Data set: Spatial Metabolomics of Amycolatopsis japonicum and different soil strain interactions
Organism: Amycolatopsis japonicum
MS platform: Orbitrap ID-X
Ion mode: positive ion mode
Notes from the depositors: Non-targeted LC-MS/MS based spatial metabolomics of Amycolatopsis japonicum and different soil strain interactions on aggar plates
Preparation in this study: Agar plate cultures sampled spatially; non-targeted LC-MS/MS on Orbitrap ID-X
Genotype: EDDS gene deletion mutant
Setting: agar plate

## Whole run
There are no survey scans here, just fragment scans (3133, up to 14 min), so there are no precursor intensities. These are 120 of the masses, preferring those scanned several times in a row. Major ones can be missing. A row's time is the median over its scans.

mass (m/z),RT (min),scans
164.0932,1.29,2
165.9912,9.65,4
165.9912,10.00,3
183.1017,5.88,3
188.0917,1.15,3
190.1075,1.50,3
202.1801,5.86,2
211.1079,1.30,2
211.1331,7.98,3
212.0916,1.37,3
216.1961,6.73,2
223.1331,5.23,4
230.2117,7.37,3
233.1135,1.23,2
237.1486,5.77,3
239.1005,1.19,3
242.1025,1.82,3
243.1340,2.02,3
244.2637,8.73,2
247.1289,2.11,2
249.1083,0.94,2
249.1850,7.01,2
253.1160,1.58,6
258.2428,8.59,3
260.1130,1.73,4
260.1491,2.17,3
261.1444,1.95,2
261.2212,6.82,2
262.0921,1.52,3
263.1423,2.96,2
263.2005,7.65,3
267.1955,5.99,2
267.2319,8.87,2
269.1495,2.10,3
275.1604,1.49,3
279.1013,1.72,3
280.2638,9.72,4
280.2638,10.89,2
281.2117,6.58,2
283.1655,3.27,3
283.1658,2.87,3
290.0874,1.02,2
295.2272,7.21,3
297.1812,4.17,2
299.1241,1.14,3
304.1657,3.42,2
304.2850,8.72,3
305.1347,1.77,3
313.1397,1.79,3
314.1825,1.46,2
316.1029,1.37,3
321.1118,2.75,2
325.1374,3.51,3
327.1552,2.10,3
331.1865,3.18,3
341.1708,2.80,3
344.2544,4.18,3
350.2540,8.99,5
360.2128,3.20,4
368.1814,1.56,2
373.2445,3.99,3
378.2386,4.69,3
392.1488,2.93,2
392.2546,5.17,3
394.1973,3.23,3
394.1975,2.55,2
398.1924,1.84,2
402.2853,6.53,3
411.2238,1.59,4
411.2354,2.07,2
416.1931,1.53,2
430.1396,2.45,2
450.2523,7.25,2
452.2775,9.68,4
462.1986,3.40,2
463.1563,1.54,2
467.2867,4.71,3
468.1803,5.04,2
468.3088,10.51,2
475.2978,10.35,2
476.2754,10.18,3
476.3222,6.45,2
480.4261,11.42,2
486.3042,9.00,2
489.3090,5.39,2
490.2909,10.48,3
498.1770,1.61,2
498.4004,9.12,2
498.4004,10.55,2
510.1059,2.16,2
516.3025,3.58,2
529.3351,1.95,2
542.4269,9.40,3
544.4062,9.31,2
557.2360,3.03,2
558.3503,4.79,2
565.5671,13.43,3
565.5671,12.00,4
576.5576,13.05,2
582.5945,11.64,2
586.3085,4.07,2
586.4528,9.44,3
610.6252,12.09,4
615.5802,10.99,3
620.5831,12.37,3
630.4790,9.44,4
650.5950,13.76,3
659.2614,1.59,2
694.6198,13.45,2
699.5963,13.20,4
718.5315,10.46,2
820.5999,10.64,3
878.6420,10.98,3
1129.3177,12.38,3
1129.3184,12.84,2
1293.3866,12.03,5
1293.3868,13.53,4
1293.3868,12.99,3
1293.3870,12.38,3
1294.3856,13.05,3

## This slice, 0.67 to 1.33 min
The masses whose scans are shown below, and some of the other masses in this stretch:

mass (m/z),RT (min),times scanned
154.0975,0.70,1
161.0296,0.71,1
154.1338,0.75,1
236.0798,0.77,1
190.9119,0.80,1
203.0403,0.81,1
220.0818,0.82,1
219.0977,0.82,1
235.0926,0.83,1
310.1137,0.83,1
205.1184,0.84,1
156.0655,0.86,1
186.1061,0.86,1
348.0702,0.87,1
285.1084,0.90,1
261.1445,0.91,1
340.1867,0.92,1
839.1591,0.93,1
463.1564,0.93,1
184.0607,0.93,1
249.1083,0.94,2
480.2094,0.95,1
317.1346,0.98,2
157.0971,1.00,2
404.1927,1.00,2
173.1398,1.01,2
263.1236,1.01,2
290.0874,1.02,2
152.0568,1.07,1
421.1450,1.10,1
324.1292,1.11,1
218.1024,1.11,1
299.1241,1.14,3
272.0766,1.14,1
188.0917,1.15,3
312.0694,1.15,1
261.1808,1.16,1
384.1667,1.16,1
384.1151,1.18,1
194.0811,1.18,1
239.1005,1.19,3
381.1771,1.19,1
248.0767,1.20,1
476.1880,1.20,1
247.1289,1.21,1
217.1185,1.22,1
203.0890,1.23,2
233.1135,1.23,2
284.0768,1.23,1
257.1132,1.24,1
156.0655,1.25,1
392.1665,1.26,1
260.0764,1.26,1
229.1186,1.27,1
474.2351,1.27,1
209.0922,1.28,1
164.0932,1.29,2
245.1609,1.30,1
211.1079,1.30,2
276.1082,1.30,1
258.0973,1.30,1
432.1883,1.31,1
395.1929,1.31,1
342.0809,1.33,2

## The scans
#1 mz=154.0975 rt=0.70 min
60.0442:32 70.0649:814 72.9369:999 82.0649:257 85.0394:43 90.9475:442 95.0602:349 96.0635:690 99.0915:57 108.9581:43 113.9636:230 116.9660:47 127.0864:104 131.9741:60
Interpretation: Likely formula C7H11N3O ([M+H]+, ion C7H12N3O+). Much of the strong signal is not assigned to this ion.

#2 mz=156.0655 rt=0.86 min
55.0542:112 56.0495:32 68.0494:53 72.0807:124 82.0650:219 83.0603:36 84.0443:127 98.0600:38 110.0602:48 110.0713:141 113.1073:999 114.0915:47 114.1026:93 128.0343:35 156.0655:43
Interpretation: Likely formula C7H9NO3 ([M+H]+, ion C7H10NO3+). Much of the strong signal is not assigned to this ion.

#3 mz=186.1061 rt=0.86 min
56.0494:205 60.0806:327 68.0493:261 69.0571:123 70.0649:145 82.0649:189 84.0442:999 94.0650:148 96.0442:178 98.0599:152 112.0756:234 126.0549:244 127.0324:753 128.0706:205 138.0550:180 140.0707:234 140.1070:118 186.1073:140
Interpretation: Composition C8H16N3S+; not identified further. Much of the strong signal is not assigned to this ion.

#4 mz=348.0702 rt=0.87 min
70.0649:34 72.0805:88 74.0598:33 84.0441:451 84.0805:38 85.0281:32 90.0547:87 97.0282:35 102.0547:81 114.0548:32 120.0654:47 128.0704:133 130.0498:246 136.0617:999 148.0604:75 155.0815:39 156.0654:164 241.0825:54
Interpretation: Likely adenosine 5'-monophosphate, Nc1ncnc2c1ncn2C1OC(COP(=O)(O)O)C(O)C1O or a close isomer (C10H14N5O7P, [M+H]+). (p = 0.78).
Chance of each structure for C10H14N5O7P [M+H]+: 0.26 adenosine 5'-monophosphate, Nc1ncnc2c1ncn2C1OC(COP(=O)(O)O)C(O)C1O; 0.04 2'-Adenylic acid, Nc1ncnc2c1ncn2C1OC(CO)C(O)C1OP(=O)(O)O; 0.70 not listed
Peak formulas, by exact mass: m/z 72.0805 C4H10N+; m/z 84.0441 C4H6NO+; m/z 90.0547 C3H8NO2+; m/z 102.0547 C4H8NO2+; m/z 120.0654 C4H10NO3+; m/z 128.0704 C6H10NO2+; m/z 130.0498 C5H8NO3+; m/z 136.0617 C5H6N5+; m/z 148.0604 C5H10NO4+; m/z 156.0654 C7H10NO3+ loss of C3H5N4O4P

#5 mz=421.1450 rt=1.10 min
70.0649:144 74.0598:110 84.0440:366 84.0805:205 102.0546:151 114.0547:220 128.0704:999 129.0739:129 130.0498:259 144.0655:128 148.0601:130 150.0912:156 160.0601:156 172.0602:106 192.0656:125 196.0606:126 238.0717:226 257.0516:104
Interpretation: Best ion formula, uncertain: C16H25N2O11+. This ion alone may not settle the call. (p = 0.68).
Peak formulas, by exact mass: m/z 70.0649 C4H8N+; m/z 74.0598 C3H8NO+; m/z 84.0440 C4H6NO+; m/z 84.0805 C5H10N+; m/z 102.0546 C4H8NO2+; m/z 114.0547 C5H8NO2+; m/z 128.0704 C6H10NO2+; m/z 130.0498 C5H8NO3+; m/z 144.0655 C6H10NO3+; m/z 148.0601 C5H10NO4+; m/z 150.0912 C9H12NO+; m/z 160.0601 C6H10NO4+; m/z 172.0602 C7H10NO4+; m/z 192.0656 C10H10NO3+; m/z 196.0606 C9H10NO4+; m/z 238.0717 C11H12NO5+ loss of C5H13NO6

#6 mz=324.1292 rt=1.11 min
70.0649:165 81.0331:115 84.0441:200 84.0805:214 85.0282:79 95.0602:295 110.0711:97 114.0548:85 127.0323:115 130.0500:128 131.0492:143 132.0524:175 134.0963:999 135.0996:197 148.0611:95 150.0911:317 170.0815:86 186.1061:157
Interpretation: Best ion formula, uncertain: C12H22NO9+. The call may need more than this one scan. (p = 0.69).
Peak formulas, by exact mass: m/z 70.0649 C4H8N+; m/z 81.0331 C5H5O+; m/z 84.0441 C4H6NO+; m/z 84.0805 C5H10N+; m/z 85.0282 C4H5O2+; m/z 114.0548 C5H8NO2+; m/z 130.0500 C5H8NO3+ loss of C7H14O6; m/z 131.0492 C9H7O+; m/z 134.0963 C9H12N+; m/z 148.0611 C5H10NO4+ loss of C7H12O5; m/z 150.0911 C9H12NO+; m/z 170.0815 C8H12NO3+ loss of C4H10O6

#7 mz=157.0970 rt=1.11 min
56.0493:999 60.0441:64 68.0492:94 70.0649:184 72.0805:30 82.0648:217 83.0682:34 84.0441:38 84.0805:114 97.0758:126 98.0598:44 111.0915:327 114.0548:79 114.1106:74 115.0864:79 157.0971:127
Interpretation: Likely formula C7H12N2O2 ([M+H]+, ion C7H13N2O2+). (p = 0.96). Likely class: Carboxylic acids and derivatives.
Peak formulas, by exact mass: m/z 56.0493 C3H6N+ loss of C4H7NO2; m/z 60.0441 C2H6NO+ loss of C5H7NO; m/z 68.0492 C4H6N+ loss of C3H7NO2; m/z 70.0649 C4H8N+ loss of C3H5NO2; m/z 82.0648 C5H8N+ loss of C2H5NO2; m/z 84.0805 C5H10N+ loss of C2H3NO2; m/z 97.0758 C5H9N2+ loss of C2H4O2; m/z 98.0598 C5H8NO+ loss of C2H5NO; m/z 111.0915 C6H11N2+ loss of CH2O2; m/z 114.0548 C5H8NO2+ loss of C2H5N; m/z 115.0864 C5H11N2O+ loss of C2H2O; m/z 157.0971 C7H13N2O2+ precursor

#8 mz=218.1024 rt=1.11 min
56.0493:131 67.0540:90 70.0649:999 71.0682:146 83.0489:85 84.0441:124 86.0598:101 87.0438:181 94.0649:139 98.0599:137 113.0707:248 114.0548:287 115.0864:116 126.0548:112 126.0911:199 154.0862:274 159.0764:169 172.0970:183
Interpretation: Likely formula C9H15NO5 ([M+H]+, ion C9H16NO5+). (p = 0.96).
Chance of each structure for C9H15NO5 [M+H]+: 0.27 2-morpholin-4-ylpentanedioic acid, O=C(O)CCC(C(=O)O)N1CCOCC1; 0.73 not listed
Peak formulas, by exact mass: m/z 56.0493 C3H6N+ loss of C6H10O5; m/z 67.0540 C5H7+ loss of C4H9NO5; m/z 70.0649 C4H8N+ loss of C5H8O5; m/z 83.0489 C5H7O+ loss of C4H9NO4; m/z 84.0441 C4H6NO+ loss of C5H10O4; m/z 86.0598 C4H8NO+ loss of C5H8O4; m/z 87.0438 C4H7O2+ loss of C5H9NO3; m/z 94.0649 C6H8N+ loss of C3H8O5; m/z 98.0599 C5H8NO+ loss of C4H8O4; m/z 114.0548 C5H8NO2+ loss of C4H8O3; m/z 126.0548 C6H8NO2+ loss of C3H8O3; m/z 126.0911 C7H12NO+ loss of C2H4O4; m/z 154.0862 C8H12NO2+ loss of CH2O2 + H2O; m/z 172.0970 C8H14NO3+ loss of CH2O2

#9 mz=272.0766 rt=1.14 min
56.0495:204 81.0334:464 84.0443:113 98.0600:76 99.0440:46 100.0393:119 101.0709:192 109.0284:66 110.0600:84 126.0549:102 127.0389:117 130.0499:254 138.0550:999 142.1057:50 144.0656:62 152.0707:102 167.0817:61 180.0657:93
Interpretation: Composition C11H14NO7+; not identified further. (p = 1.00). Likely class: Carboxylic acids and derivatives.
Peak formulas, by exact mass: m/z 56.0495 C3H6N+; m/z 81.0334 C5H5O+ loss of C6H9NO6; m/z 84.0443 C4H6NO+ loss of C7H8O6; m/z 98.0600 C5H8NO+ loss of C6H6O6; m/z 99.0440 C5H7O2+ loss of C6H7NO5; m/z 100.0393 C4H6NO2+ loss of C7H8O5; m/z 109.0284 C6H5O2+ loss of C5H9NO5; m/z 110.0600 C6H8NO+ loss of C5H6O6; m/z 126.0549 C6H8NO2+ loss of C5H6O5; m/z 127.0389 C6H7O3+ loss of C5H7NO4; m/z 130.0499 C5H8NO3+ loss of C6H6O4; m/z 138.0550 C7H8NO2+ loss of C4H6O5; m/z 144.0656 C6H10NO3+ loss of C5H4O4; m/z 152.0707 C8H10NO2+ loss of C3H4O5; m/z 180.0657 C9H10NO3+ loss of C2H4O4

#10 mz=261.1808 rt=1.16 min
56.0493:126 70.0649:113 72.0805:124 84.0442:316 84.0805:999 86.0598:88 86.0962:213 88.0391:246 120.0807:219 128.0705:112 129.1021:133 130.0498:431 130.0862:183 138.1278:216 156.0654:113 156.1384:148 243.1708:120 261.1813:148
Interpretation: Best ion formula, uncertain: C12H25N2O4+. (p = 0.56).
Chance of each structure for C12H24N2O4 [M+H]+: 0.11 CCCC(O)CC(=O)NC(CCCCN)C(=O)O (in silico); 0.89 not listed
Peak formulas, by exact mass: m/z 56.0493 C3H6N+; m/z 70.0649 C4H8N+ loss of C8H17NO4; m/z 72.0805 C4H10N+ loss of C8H15NO4; m/z 84.0442 C4H6NO+ loss of C8H19NO3; m/z 84.0805 C5H10N+ loss of C7H15NO4; m/z 86.0598 C4H8NO+ loss of C8H17NO3; m/z 86.0962 C5H12N+ loss of C7H13NO4; m/z 88.0391 C3H6NO2+ loss of C9H19NO2; m/z 120.0807 C8H10N+; m/z 128.0705 C6H10NO2+ loss of C6H15NO2; m/z 129.1021 C6H13N2O+ loss of C6H12O3; m/z 130.0498 C5H8NO3+ loss of C7H17NO; m/z 130.0862 C6H12NO2+ loss of C6H13NO2; m/z 138.1278 C9H16N+ loss of C3H9NO4; m/z 156.1384 C9H18NO+ loss of C3H7NO3; m/z 243.1708 C12H23N2O3+ loss of H2O; m/z 261.1813 C12H25N2O4+ precursor

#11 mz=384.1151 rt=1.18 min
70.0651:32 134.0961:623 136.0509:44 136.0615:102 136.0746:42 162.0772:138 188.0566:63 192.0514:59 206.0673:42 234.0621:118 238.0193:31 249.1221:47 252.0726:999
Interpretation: Level 3: C14H17N5O8 | [M+H]+ | S-N6-succinyladenosine or isomer | c1nc(NC(CC(=O)O)C(=O)O)c2ncn(C3OC(CO)C(O)C3O)c2n1. Belongs to Purine nucleosides.
Peak formulas, by exact mass: m/z 136.0615 C5H6N5+; m/z 162.0772 C7H8N5+; m/z 188.0566 C8H6N5O+ loss of C6H12O7; m/z 192.0514 C7H6N5O2+ loss of C7H12O6; m/z 206.0673 C8H8N5O2+ loss of C6H10O6; m/z 234.0621 C9H8N5O3+ loss of C5H10O5; m/z 252.0726 C9H10N5O4+ loss of C5H8O4

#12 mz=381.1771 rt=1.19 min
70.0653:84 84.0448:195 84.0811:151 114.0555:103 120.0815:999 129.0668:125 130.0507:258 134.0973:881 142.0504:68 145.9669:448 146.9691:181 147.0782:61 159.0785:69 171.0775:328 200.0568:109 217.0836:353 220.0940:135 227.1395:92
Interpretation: Best ion formula, uncertain: C17H25N4O6+. This ion alone may not settle the call. (p = 0.79).
Peak formulas, by exact mass: m/z 70.0653 C4H8N+; m/z 84.0448 C4H6NO+; m/z 84.0811 C5H10N+; m/z 114.0555 C5H8NO2+; m/z 120.0815 C8H10N+; m/z 130.0507 C5H8NO3+; m/z 134.0973 C9H12N+; m/z 142.0504 C6H8NO3+; m/z 217.0836 C11H11N3O2+•; m/z 227.1395 C11H19N2O3+ loss of C6H6N2O3

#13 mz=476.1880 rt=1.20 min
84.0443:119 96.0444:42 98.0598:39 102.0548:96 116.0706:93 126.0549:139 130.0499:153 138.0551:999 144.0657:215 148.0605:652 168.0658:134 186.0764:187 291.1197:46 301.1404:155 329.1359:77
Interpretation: Neutral formula C19H29N3O11 ([M+H]+); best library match (anNAM)-Ae, SMILES N(C(C)=O)C1C2OCC(O2)C(O)C1OC(C)C(=O)NC(C)C(=O)NC(CCC(=O)O)C(=O)O. Isomers are not excluded.
Peak formulas, by exact mass: m/z 98.0598 C5H8NO+; m/z 102.0548 C4H8NO2+; m/z 116.0706 C5H10NO2+; m/z 126.0549 C6H8NO2+; m/z 130.0499 C5H8NO3+; m/z 138.0551 C7H8NO2+; m/z 144.0657 C6H10NO3+; m/z 148.0605 C5H10NO4+; m/z 168.0658 C8H10NO3+; m/z 186.0764 C8H12NO4+

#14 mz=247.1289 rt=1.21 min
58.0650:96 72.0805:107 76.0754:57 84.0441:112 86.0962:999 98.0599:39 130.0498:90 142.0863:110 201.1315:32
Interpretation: Likely formula C10H18N2O5 ([M+H]+, ion C10H19N2O5+). (p = 0.93). Likely class: Carboxylic acids and derivatives.
Chance of each structure for C10H18N2O5 [M+H]+: 0.46 Ile-Asp, CCC(C)C(N)C(=O)NC(CC(=O)O)C(=O)O; 0.06 Leu-Asp, CC(C)CC(N)C(=O)NC(CC(=O)O)C(=O)O; 0.48 not listed
Peak formulas, by exact mass: m/z 58.0650 C3H8N+ loss of C7H11NO5; m/z 72.0805 C4H10N+ loss of C6H9NO5; m/z 76.0754 C3H10NO+ loss of C7H9NO4; m/z 84.0441 C4H6NO+ loss of C6H13NO4; m/z 86.0962 C5H12N+ loss of C5H7NO5; m/z 130.0498 C5H8NO3+ loss of C5H11NO2; m/z 142.0863 C7H12NO2+ loss of C3H7NO3

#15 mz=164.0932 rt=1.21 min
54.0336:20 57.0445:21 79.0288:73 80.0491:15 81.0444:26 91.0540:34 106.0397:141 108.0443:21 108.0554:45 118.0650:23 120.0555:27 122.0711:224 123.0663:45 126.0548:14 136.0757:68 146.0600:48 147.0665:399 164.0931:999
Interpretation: Likely formula C7H9N5 ([M+H]+, ion C7H10N5+). (p = 0.98).
Peak formulas, by exact mass: m/z 54.0336 C3H4N+ loss of C4H6N4; m/z 57.0445 C2H5N2+ loss of C5H5N3; m/z 79.0288 C4H3N2+ loss of C3H7N3; m/z 81.0444 C4H5N2+ loss of C3H5N3; m/z 106.0397 C5H4N3+ loss of C2H6N2; m/z 108.0554 C5H6N3+ loss of C2H4N2; m/z 120.0555 C6H6N3+ loss of CH4N2; m/z 122.0711 C6H8N3+ loss of CH2N2; m/z 123.0663 C5H7N4+ loss of C2H3N; m/z 147.0665 C7H7N4+ loss of NH3; m/z 164.0931 C7H10N5+ precursor

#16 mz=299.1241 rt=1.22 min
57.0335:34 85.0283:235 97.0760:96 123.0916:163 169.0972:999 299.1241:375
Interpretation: Composition C13H19N2O6+; not identified further. (p = 1.00). Likely class: Carboxylic acids and derivatives.
Peak formulas, by exact mass: m/z 85.0283 C4H5O2+; m/z 97.0760 C5H9N2+; m/z 123.0916 C7H11N2+ loss of C6H8O6; m/z 169.0972 C8H13N2O2+ loss of C5H6O4; m/z 299.1241 C13H19N2O6+ precursor

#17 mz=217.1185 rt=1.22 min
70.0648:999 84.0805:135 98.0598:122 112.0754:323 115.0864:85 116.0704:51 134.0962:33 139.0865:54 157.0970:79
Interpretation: Likely formula C9H16N2O4 ([M+H]+, ion C9H17N2O4+). (p = 0.98). Likely class: Carboxylic acids and derivatives.
Chance of each structure for C9H16N2O4 [M+H]+: 0.36 2,5-Bis(acetylamino)pentanoic acid, CC(=O)NCCCC(NC(C)=O)C(=O)O; 0.03 5-amino-2-(diacetylamino)pentanoic acid, CC(=O)N(C(C)=O)C(CCCN)C(=O)O; 0.61 not listed
Peak formulas, by exact mass: m/z 70.0648 C4H8N+ loss of C5H9NO4; m/z 84.0805 C5H10N+ loss of C4H7NO4; m/z 98.0598 C5H8NO+ loss of C4H9NO3; m/z 112.0754 C6H10NO+ loss of C3H7NO3; m/z 115.0864 C5H11N2O+ loss of C4H6O3; m/z 116.0704 C5H10NO2+ loss of C4H7NO2; m/z 139.0865 C7H11N2O+ loss of C2H6O3; m/z 157.0970 C7H13N2O2+ loss of C2H4O2

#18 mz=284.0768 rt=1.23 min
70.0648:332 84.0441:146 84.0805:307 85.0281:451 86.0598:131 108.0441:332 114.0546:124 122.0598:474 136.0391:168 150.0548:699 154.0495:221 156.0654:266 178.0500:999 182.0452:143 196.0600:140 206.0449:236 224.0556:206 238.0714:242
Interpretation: Likely formula C12H13NO7 ([M+H]+, ion C12H14NO7+). (p = 0.84).
Peak formulas, by exact mass: m/z 70.0648 C4H8N+; m/z 84.0441 C4H6NO+; m/z 84.0805 C5H10N+ loss of C7H4O7; m/z 85.0281 C4H5O2+ loss of C8H9NO5; m/z 86.0598 C4H8NO+ loss of C8H6O6; m/z 108.0441 C6H6NO+ loss of C6H8O6; m/z 114.0546 C5H8NO2+ loss of C7H6O5; m/z 122.0598 C7H8NO+ loss of C5H6O6; m/z 136.0391 C7H6NO2+ loss of C5H8O5; m/z 150.0548 C8H8NO2+ loss of C4H6O5; m/z 154.0495 C7H8NO3+ loss of C5H6O4; m/z 156.0654 C7H10NO3+ loss of C5H4O4; m/z 178.0500 C9H8NO3+ loss of C3H6O4; m/z 182.0452 C8H8NO4+ loss of C4H6O3; m/z 196.0600 C9H10NO4+ loss of C3H4O3; m/z 206.0449 C10H8NO4+ loss of C2H6O3; m/z 224.0556 C10H10NO5+ loss of C2H4O2; m/z 238.0714 C11H12NO5+ loss of CH2O2

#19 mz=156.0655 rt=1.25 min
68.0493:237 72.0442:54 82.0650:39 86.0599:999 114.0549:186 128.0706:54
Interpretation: Composition C7H10NO3+; not identified further. (p = 1.00).
Peak formulas, by exact mass: m/z 68.0493 C4H6N+ loss of C3H4O3; m/z 72.0442 C3H6NO+ loss of C4H4O2; m/z 86.0599 C4H8NO+ loss of C3H2O2; m/z 114.0549 C5H8NO2+ loss of C2H2O; m/z 128.0706 C6H10NO2+ loss of CO

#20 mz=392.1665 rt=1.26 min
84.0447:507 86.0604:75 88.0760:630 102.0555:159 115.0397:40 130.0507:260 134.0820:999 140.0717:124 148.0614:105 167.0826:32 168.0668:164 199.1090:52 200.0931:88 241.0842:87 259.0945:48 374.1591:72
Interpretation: Fragments with one fitting formula: 148.0614 C6H6N5+, 102.0555 C4H8NO2+, 88.0760 C4H10NO+, 86.0604 C4H8NO+, 84.0447 C4H6NO+. Often a marker: 84.0447 (glutamate or glutamine fragment); isomers are possible. No confident formula. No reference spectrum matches.

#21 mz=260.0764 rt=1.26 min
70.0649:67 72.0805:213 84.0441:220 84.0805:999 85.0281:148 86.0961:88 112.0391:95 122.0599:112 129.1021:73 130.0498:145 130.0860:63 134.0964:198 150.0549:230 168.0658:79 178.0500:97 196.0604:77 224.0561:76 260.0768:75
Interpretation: Best ion formula, uncertain: C10H14NO7+. (p = 0.81). Likely class: Carboxylic acids and derivatives.
Chance of each structure for C10H13NO7 [M+H]+: 0.06 O=C(O)CCC(C(=O)O)n1c(O)cc(CO)c1O (in silico); 0.04 2-(4-carboxy-2-oxopyrrolidin-1-yl)pentanedioic acid, O=C(O)CCC(C(=O)O)N1CC(C(=O)O)CC1=O; 0.03 O=C(O)CCC(C(=O)O)N1C(=O)CCC1C(=O)O (in silico); 0.87 not listed
Peak formulas, by exact mass: m/z 70.0649 C4H8N+ loss of C6H6O7; m/z 72.0805 C4H10N+ loss of C6H4O7; m/z 84.0441 C4H6NO+ loss of C6H8O6; m/z 84.0805 C5H10N+ loss of C5H4O7; m/z 85.0281 C4H5O2+ loss of C6H9NO5; m/z 112.0391 C5H6NO2+ loss of C5H8O5; m/z 122.0599 C7H8NO+ loss of C3H6O6; m/z 130.0498 C5H8NO3+ loss of C5H6O4; m/z 130.0860 C6H12NO2+ loss of C4H2O5; m/z 150.0549 C8H8NO2+ loss of C2H6O5; m/z 168.0658 C8H10NO3+ loss of C2H4O4; m/z 178.0500 C9H8NO3+; m/z 196.0604 C9H10NO4+ loss of CH2O2 + H2O; m/z 260.0768 C10H14NO7+ precursor

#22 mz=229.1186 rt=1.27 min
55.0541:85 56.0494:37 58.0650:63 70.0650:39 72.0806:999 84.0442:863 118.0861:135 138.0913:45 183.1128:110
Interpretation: Composition C10H17N2O4+; not identified further. (p = 1.00).
Chance of each structure for C10H16N2O4 [M+H]+: 0.29 Pyroglutamylvaline, CC(C)C(NC(=O)C1CCC(=O)N1)C(=O)O; 0.07 3-(3,6-dioxo-5-propan-2-ylpiperazin-2-yl)propanoic acid, CC(C)C1NC(=O)C(CCC(=O)O)NC1=O; 0.64 not listed
Peak formulas, by exact mass: m/z 55.0541 C4H7+ loss of C6H10N2O4; m/z 58.0650 C3H8N+ loss of C7H9NO4; m/z 72.0806 C4H10N+ loss of C6H7NO4; m/z 84.0442 C4H6NO+ loss of C6H11NO3; m/z 118.0861 C5H12NO2+ loss of C5H5NO2; m/z 138.0913 C8H12NO+ loss of C2H5NO3; m/z 183.1128 C9H15N2O2+ loss of CH2O2

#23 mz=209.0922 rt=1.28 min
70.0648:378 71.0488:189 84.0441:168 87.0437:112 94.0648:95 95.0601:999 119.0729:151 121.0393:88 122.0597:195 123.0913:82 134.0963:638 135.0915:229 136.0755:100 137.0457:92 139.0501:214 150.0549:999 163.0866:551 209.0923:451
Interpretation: Likely formula C10H12N2O3 ([M+H]+, ion C10H13N2O3+). (p = 0.82).
Chance of each structure for C10H12N2O3 [M+H]+: 0.08 5-(butanoylamino)pyridine-2-carboxylic acid, CCCC(=O)Nc1ccc(C(=O)O)nc1; 0.03 3-(butanoylamino)pyridine-2-carboxylic acid, CCCC(=O)Nc1cccnc1C(=O)O; 0.89 not listed
Peak formulas, by exact mass: m/z 70.0648 C4H8N+ loss of C6H5NO3; m/z 71.0488 C4H7O+ loss of C6H6N2O2; m/z 84.0441 C4H6NO+ loss of C6H7NO2; m/z 87.0437 C4H7O2+ loss of C6H6N2O; m/z 94.0648 C6H8N+ loss of C4H5NO3; m/z 95.0601 C5H7N2+ loss of C5H6O3; m/z 119.0729 C8H9N+•; m/z 121.0393 C6H5N2O+ loss of C4H8O2; m/z 122.0597 C7H8NO+ loss of C3H5NO2; m/z 123.0913 C7H11N2+ loss of C3H2O3; m/z 134.0963 C9H12N+ loss of CHNO3; m/z 135.0915 C8H11N2+ loss of C2H2O3; m/z 136.0755 C8H10NO+ loss of C2H3NO2; m/z 139.0501 C6H7N2O2+ loss of C4H6O; m/z 150.0549 C8H8NO2+ loss of C2H5NO; m/z 163.0866 C9H11N2O+ loss of CH2O2; m/z 209.0923 C10H13N2O3+ precursor

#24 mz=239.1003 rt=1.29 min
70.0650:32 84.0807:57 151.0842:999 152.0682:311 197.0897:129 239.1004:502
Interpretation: Appears at about the same time as scan 17, and together they fit one molecule, C9H16N2O4, as [M+H]+ there and [M+Na]+ here. Best structure, with high confidence: 2,5-Bis(acetylamino)pentanoic acid, CC(=O)NCCCC(NC(C)=O)C(=O)O (C9H16N2O4, [M+Na]+). (p = 0.93). Likely class: Carboxylic acids and derivatives.
Chance of each structure for C9H16N2O4 [M+Na]+: 0.93 2,5-Bis(acetylamino)pentanoic acid, CC(=O)NCCCC(NC(C)=O)C(=O)O; 0.07 not listed
Peak formulas, by exact mass: m/z 84.0807 C5H10N+ loss of C4H6NNaO4; m/z 151.0842 C6H12N2NaO+ loss of C3H4O3; m/z 152.0682 C6H11NNaO2+ loss of C3H5NO2; m/z 197.0897 C7H14N2NaO3+ loss of C2H2O; m/z 239.1004 C9H16N2NaO4+ precursor

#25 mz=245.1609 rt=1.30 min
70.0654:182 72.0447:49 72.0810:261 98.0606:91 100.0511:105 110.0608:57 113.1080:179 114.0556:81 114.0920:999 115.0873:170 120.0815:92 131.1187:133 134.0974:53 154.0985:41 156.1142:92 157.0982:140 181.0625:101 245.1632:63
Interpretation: Likely formula C10H20N4O3 ([M+H]+, ion C10H21N4O3+). (p = 0.93). Likely class: Carboxylic acids and derivatives.
Peak formulas, by exact mass: m/z 70.0654 C4H8N+ loss of C6H13N3O3; m/z 72.0447 C3H6NO+ loss of C7H15N3O2; m/z 72.0810 C4H10N+ loss of C6H11N3O3; m/z 98.0606 C5H8NO+ loss of C5H13N3O2; m/z 100.0511 C3H6N3O+ loss of C7H15NO2; m/z 110.0608 C6H8NO+ loss of C4H13N3O2; m/z 113.1080 C6H13N2+ loss of C4H8N2O3; m/z 114.0556 C5H8NO2+ loss of C5H13N3O; m/z 114.0920 C6H12NO+ loss of C4H9N3O2; m/z 115.0873 C5H11N2O+ loss of C5H10N2O2; m/z 120.0815 C8H10N+; m/z 131.1187 C6H15N2O+ loss of C4H6N2O2; m/z 245.1632 C10H21N4O3+ precursor

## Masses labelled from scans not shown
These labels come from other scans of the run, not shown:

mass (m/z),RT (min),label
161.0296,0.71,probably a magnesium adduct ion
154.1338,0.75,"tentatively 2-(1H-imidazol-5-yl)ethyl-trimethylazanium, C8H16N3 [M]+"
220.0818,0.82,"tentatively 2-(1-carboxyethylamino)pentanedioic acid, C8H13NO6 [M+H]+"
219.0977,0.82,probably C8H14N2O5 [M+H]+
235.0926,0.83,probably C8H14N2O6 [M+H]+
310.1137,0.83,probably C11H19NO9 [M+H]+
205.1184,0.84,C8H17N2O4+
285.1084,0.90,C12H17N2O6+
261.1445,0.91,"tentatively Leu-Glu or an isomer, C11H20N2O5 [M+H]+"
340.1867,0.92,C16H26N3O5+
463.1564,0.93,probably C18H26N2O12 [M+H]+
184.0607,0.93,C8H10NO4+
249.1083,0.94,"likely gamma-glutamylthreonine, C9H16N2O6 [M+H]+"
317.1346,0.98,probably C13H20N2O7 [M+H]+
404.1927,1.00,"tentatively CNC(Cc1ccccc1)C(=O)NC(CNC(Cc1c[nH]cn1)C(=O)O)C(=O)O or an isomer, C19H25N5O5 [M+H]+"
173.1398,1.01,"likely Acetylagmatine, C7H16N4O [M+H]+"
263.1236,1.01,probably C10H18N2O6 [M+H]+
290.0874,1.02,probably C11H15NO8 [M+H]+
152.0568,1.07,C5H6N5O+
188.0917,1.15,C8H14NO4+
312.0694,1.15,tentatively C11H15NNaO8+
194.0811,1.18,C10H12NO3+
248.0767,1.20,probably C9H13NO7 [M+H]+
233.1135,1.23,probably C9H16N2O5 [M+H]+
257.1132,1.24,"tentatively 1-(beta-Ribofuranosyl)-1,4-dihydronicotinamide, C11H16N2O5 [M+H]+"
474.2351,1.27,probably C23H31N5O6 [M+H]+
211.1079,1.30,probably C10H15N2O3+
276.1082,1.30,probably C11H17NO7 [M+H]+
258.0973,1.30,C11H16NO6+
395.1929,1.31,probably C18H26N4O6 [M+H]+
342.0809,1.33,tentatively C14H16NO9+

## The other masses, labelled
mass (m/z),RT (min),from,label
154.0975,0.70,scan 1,probably C7H11N3O [M+H]+ (the spectrum may be mixed)
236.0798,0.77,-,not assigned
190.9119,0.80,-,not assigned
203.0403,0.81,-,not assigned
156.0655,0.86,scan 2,probably C7H9NO3 [M+H]+ (the spectrum may be mixed)
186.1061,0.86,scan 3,probably C8H16N3S+ (the spectrum may be mixed)
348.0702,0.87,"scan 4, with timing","likely adenosine 5'-monophosphate or an isomer, C10H14N5O7P [M+H]+, though it may just be [M+K]+ of the molecule that gives 310.1137 (C11H19NO9)"
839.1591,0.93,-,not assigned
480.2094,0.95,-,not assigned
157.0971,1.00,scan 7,probably C7H12N2O2 [M+H]+
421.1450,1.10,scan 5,tentatively C16H25N2O11+
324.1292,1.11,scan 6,tentatively C12H22NO9+
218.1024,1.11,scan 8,probably C9H15NO5 [M+H]+
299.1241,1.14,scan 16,C13H19N2O6+
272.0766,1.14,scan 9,C11H14NO7+
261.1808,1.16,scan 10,tentatively C12H25N2O4+
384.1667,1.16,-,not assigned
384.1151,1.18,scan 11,"tentatively S-N6-succinyladenosine or an isomer, C14H17N5O8 [M+H]+"
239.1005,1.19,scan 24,"2,5-Bis(acetylamino)pentanoic acid, C9H16N2O4 [M+Na]+"
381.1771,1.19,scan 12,tentatively C17H25N4O6+
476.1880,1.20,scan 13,"putatively (anNAM)-Ae, C19H29N3O11 [M+H]+"
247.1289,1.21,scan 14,probably C10H18N2O5 [M+H]+
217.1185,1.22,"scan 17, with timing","probably [M+H]+ of the molecule that gives 239.1005 (2,5-Bis(acetylamino)pentanoic acid)"
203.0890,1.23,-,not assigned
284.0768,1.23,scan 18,probably C12H13NO7 [M+H]+
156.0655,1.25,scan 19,C7H10NO3+
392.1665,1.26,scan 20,not assigned
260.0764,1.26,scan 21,tentatively C10H14NO7+
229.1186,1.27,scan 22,C10H17N2O4+
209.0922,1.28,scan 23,probably C10H12N2O3 [M+H]+
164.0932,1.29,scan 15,probably C7H9N5 [M+H]+
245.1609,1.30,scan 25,probably C10H20N4O3 [M+H]+
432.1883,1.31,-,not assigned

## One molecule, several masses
- At 1.19 min, 2 masses probably come from one molecule, 2,5-Bis(acetylamino)pentanoic acid (C9H16N2O4): 239.1005 [M+Na]+ and 217.1185 [M+H]+.